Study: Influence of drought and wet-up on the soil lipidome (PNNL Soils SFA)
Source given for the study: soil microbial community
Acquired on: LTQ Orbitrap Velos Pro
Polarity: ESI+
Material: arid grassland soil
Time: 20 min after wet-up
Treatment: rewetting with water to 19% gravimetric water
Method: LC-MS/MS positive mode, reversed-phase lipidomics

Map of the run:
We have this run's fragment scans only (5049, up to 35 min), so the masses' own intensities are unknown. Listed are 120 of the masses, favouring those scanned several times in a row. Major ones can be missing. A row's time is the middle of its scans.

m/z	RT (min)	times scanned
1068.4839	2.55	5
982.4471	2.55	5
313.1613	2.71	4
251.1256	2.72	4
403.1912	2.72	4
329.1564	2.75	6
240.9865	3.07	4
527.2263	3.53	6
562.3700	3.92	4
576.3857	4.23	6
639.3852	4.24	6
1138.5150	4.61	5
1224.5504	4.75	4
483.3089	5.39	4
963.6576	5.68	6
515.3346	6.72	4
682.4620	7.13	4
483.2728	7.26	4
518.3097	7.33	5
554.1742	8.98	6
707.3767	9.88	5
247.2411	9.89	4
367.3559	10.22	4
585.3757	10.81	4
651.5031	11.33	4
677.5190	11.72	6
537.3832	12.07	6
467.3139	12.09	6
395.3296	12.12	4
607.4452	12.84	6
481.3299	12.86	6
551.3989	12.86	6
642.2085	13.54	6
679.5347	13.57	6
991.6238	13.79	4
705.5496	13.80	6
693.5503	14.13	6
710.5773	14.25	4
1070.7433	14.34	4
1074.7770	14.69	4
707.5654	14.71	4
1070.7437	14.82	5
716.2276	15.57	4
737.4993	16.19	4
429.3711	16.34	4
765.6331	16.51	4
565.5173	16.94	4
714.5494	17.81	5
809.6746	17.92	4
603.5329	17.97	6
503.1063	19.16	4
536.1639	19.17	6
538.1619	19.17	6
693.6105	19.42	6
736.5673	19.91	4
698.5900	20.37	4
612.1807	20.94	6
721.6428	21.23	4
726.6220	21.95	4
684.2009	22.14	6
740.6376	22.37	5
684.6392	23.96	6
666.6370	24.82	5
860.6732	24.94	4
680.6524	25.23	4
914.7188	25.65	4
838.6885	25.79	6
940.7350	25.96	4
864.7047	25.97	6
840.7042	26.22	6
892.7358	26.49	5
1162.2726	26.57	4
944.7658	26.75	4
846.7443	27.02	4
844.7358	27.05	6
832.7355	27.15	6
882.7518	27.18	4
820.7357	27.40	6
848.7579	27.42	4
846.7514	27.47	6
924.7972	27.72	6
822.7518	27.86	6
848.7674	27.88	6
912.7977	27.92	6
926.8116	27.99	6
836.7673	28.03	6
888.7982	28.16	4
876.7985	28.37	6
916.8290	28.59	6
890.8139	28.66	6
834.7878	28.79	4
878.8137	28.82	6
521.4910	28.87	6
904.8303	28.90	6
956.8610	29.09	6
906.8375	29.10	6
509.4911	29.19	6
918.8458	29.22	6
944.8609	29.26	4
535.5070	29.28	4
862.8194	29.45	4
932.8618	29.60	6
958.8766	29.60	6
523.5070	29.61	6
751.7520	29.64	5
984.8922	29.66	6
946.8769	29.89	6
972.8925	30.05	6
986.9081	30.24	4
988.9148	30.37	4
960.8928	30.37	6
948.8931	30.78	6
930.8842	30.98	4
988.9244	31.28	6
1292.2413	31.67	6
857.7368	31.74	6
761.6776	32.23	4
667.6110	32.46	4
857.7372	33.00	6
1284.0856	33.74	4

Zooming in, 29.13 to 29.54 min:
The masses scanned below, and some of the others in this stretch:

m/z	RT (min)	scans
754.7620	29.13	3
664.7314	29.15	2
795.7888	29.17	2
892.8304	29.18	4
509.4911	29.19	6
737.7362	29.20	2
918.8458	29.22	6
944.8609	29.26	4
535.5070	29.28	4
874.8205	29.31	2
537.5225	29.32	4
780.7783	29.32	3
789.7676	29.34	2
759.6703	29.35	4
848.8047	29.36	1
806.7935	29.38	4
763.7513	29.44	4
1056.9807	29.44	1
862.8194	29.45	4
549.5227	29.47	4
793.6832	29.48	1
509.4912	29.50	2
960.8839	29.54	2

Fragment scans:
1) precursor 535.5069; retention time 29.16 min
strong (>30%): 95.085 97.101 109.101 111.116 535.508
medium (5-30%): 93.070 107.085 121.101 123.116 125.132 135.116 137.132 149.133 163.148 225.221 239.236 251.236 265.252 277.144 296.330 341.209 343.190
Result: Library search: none. Tentative formulas, best first: C35H67O3+, score 0.80. If C35H67O3+: peaks explained: 265.252 C18H33O+, 251.236 C17H31O+, 239.236 C16H31O+, 225.221 C15H29O+, 163.148 C12H19+, 149.133 C11H17+, 137.132 C10H17+, 135.116 C10H15+, 125.132 C9H17+, 123.116 C9H15+, 121.101 C9H13+, 111.116 C8H15+, 109.101 C8H13+, 107.085 C8H11+, 97.101 C7H13+, 95.085 C7H11+, 93.070 C7H9+.

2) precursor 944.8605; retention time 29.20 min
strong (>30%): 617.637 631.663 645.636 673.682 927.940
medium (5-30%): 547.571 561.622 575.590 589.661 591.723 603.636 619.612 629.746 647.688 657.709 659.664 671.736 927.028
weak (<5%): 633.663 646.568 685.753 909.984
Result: Best ion formula, uncertain: C60H114NO6+.

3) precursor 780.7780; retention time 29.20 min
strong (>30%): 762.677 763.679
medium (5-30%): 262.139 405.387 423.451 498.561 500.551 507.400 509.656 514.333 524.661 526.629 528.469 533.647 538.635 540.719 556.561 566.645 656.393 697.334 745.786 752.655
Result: Best ion formula, uncertain: C50H102NO4+. A better scan would help confirm this.

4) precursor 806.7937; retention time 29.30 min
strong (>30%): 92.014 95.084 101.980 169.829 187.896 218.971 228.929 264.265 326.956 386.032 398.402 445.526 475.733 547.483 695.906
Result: Best ion formula, uncertain: C52H104NO4+. A better scan would help confirm this.

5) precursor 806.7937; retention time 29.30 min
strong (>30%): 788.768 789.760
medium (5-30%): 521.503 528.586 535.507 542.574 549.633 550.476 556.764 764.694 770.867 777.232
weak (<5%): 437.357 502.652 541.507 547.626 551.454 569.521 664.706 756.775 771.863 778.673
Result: Best ion formula, uncertain: C52H104NO4+. A better scan would help confirm this.

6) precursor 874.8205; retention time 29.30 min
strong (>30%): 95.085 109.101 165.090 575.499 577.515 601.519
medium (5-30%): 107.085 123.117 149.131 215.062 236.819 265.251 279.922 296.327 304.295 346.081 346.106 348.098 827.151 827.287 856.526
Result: Best ion formula, uncertain: C56H108NO5+.
Annotated peaks: 95.085 = C7H11+ | 107.085 = C8H11+ | 109.101 = C8H13+ | 123.117 = C9H15+ | 149.131 = C11H17+ | 165.090 = C10H13O2+ | 265.251 = C18H33O+ | 575.499 = C37H67O4+ | 577.515 = C37H69O4+

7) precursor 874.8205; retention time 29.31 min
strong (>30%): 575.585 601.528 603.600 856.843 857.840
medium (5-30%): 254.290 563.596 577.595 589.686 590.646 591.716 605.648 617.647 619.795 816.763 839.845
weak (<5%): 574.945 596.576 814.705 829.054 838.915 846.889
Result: Best ion formula, uncertain: C56H108NO5+. A better scan would help confirm this.

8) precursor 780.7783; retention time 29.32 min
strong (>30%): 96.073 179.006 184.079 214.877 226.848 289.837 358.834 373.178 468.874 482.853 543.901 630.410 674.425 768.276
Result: Best ion formula, uncertain: C50H102NO4+. A better scan would help confirm this.

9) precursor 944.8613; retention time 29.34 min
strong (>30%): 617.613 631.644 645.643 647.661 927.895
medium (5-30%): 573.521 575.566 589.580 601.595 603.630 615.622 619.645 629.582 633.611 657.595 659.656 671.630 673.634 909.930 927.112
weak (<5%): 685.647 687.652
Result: Best ion formula, uncertain: C60H114NO6+.

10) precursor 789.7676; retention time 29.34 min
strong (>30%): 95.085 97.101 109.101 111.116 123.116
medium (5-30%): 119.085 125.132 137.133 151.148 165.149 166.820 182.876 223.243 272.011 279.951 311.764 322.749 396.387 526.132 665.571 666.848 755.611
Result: Best ion formula, uncertain: C52H101O4+. Another ion of the same compound would help confirm this.
Annotated peaks: 95.085 = C7H11+ | 97.101 = C7H13+ | 109.101 = C8H13+ | 111.116 = C8H15+ | 119.085 = C9H11+ | 123.116 = C9H15+ | 125.132 = C9H17+ | 137.133 = C10H17+ | 151.148 = C11H19+

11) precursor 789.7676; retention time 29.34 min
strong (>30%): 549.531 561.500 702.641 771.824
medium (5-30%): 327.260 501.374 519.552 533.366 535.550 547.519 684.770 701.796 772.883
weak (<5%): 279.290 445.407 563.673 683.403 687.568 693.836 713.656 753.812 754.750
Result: Best ion formula, uncertain: C52H101O4+. Another ion of the same compound would help confirm this.

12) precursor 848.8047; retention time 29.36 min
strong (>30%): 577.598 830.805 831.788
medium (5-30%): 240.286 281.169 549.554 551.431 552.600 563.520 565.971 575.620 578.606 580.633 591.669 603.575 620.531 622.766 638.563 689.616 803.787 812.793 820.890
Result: Best ion formula, uncertain: C54H106NO5+.

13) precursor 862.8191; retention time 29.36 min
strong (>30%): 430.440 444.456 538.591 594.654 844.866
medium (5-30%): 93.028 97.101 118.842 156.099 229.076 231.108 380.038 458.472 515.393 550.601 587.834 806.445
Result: Best ion formula, uncertain: C55H108NO5+.
Annotated peaks: 97.101 = C7H13+ | 430.440 = C30H56N+ | 444.456 = C31H58N+ | 458.472 = C32H60N+ | 538.591 = C36H76NO+ | 594.654 = C40H84NO+

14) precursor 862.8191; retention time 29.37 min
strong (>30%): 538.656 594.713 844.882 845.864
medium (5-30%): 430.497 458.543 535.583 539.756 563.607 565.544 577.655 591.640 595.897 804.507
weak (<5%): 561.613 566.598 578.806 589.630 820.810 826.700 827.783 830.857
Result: Best ion formula, uncertain: C55H108NO5+.

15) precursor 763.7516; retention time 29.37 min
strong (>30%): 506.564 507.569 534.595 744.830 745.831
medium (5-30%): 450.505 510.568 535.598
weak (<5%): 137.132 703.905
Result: Best ion formula, uncertain: C50H99O4+. A better scan would help confirm this.

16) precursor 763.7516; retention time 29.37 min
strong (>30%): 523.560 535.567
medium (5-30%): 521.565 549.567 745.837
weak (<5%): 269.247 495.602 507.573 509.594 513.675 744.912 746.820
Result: Best ion formula, uncertain: C50H99O4+. A better scan would help confirm this.

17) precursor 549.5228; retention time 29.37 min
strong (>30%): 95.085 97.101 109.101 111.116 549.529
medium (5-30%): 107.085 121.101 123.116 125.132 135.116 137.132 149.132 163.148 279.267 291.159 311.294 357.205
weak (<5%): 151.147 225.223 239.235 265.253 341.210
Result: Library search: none. Tentative formulas, best first: C36H69O3+, score 0.73. If C36H69O3+: fragments: 311.294 C20H39O2+, 279.267 C19H35O+, 239.235 C16H31O+, 163.148 C12H19+, 151.147 C11H19+, 149.132 C11H17+, 137.132 C10H17+, 135.116 C10H15+, 125.132 C9H17+, 123.116 C9H15+, 121.101 C9H13+, 111.116 C8H15+, 109.101 C8H13+, 107.085 C8H11+, 97.101 C7H13+, 95.085 C7H11+.

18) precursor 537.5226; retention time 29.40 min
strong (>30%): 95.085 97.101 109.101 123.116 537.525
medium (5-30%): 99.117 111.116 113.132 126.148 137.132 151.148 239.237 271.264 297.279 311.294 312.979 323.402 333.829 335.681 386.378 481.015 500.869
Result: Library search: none. Tentative formulas, best first: C35H69O3+, score 0.84. If right, neutral C35H68O3, [M+H]+. If C35H69O3+: assigned product ions: 311.294 C20H39O2+, 239.237 C16H31O+, 151.148 C11H19+, 137.132 C10H17+, 123.116 C9H15+, 113.132 C8H17+, 111.116 C8H15+, 109.101 C8H13+, 99.117 C7H15+, 97.101 C7H13+, 95.085 C7H11+.

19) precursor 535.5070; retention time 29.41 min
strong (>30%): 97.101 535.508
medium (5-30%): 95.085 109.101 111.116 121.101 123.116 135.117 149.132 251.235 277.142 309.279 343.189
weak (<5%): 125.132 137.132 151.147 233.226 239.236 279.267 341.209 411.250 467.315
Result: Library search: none. No confident formula. Small ions: 151.147 C11H19+, 149.132 C11H17+, 137.132 C10H17+, 135.117 C10H15+, 125.132 C9H17+, 123.116 C9H15+, 121.101 C9H13+, 111.116 C8H15+, 109.101 C8H13+, 97.101 C7H13+, 95.085 C7H11+.

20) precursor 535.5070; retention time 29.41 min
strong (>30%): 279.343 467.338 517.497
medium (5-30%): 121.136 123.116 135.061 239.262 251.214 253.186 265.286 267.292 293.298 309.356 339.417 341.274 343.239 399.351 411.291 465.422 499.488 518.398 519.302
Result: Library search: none. No confident formula. Neutral losses: H2O to 517.497. Small ions: 123.116 C9H15+.

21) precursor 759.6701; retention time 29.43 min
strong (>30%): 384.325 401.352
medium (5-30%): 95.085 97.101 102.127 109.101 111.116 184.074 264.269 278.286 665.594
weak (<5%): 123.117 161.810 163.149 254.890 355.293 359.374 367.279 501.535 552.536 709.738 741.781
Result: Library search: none. No confident formula. Small ions: 111.116 C8H15+, 109.101 C8H13+, 102.127 C6H16N+, 97.101 C7H13+, 95.085 C7H11+.

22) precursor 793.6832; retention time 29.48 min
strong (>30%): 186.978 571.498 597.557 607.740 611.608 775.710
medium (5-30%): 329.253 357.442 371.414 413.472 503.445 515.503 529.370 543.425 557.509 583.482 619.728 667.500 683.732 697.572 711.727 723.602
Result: Composition C56H89O2+; not identified further. A better scan would help confirm this. Much of the strong signal is not assigned to this ion.

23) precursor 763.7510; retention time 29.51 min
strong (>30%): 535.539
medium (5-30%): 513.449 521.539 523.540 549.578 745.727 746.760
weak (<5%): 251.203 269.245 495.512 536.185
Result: Best ion formula, uncertain: C50H99O4+. A better scan would help confirm this. Much of the strong signal is not assigned to this ion.

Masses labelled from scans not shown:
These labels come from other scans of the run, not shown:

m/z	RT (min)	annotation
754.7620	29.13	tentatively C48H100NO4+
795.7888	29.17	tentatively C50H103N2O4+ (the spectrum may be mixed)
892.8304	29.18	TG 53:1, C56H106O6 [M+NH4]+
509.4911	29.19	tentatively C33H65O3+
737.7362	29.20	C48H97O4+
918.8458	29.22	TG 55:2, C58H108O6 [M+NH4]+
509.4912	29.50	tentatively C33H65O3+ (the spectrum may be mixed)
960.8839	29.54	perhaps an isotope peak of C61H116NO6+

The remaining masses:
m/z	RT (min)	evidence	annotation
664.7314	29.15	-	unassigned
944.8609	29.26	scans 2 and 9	tentatively C60H114NO6+
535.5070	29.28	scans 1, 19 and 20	unassigned
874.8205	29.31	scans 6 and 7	tentatively C56H108NO5+
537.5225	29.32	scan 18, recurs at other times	unassigned (perhaps background, or a peak's tail)
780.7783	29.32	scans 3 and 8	tentatively C50H102NO4+
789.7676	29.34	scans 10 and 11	tentatively C52H101O4+
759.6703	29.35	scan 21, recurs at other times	unassigned (perhaps background, or a peak's tail)
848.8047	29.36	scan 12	tentatively C54H106NO5+
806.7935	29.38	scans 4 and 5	tentatively C52H104NO4+
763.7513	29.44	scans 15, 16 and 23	tentatively C50H99O4+
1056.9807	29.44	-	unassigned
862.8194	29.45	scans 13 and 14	tentatively C55H108NO5+
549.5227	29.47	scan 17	unassigned
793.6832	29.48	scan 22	probably C56H89O2+ (the spectrum may be mixed)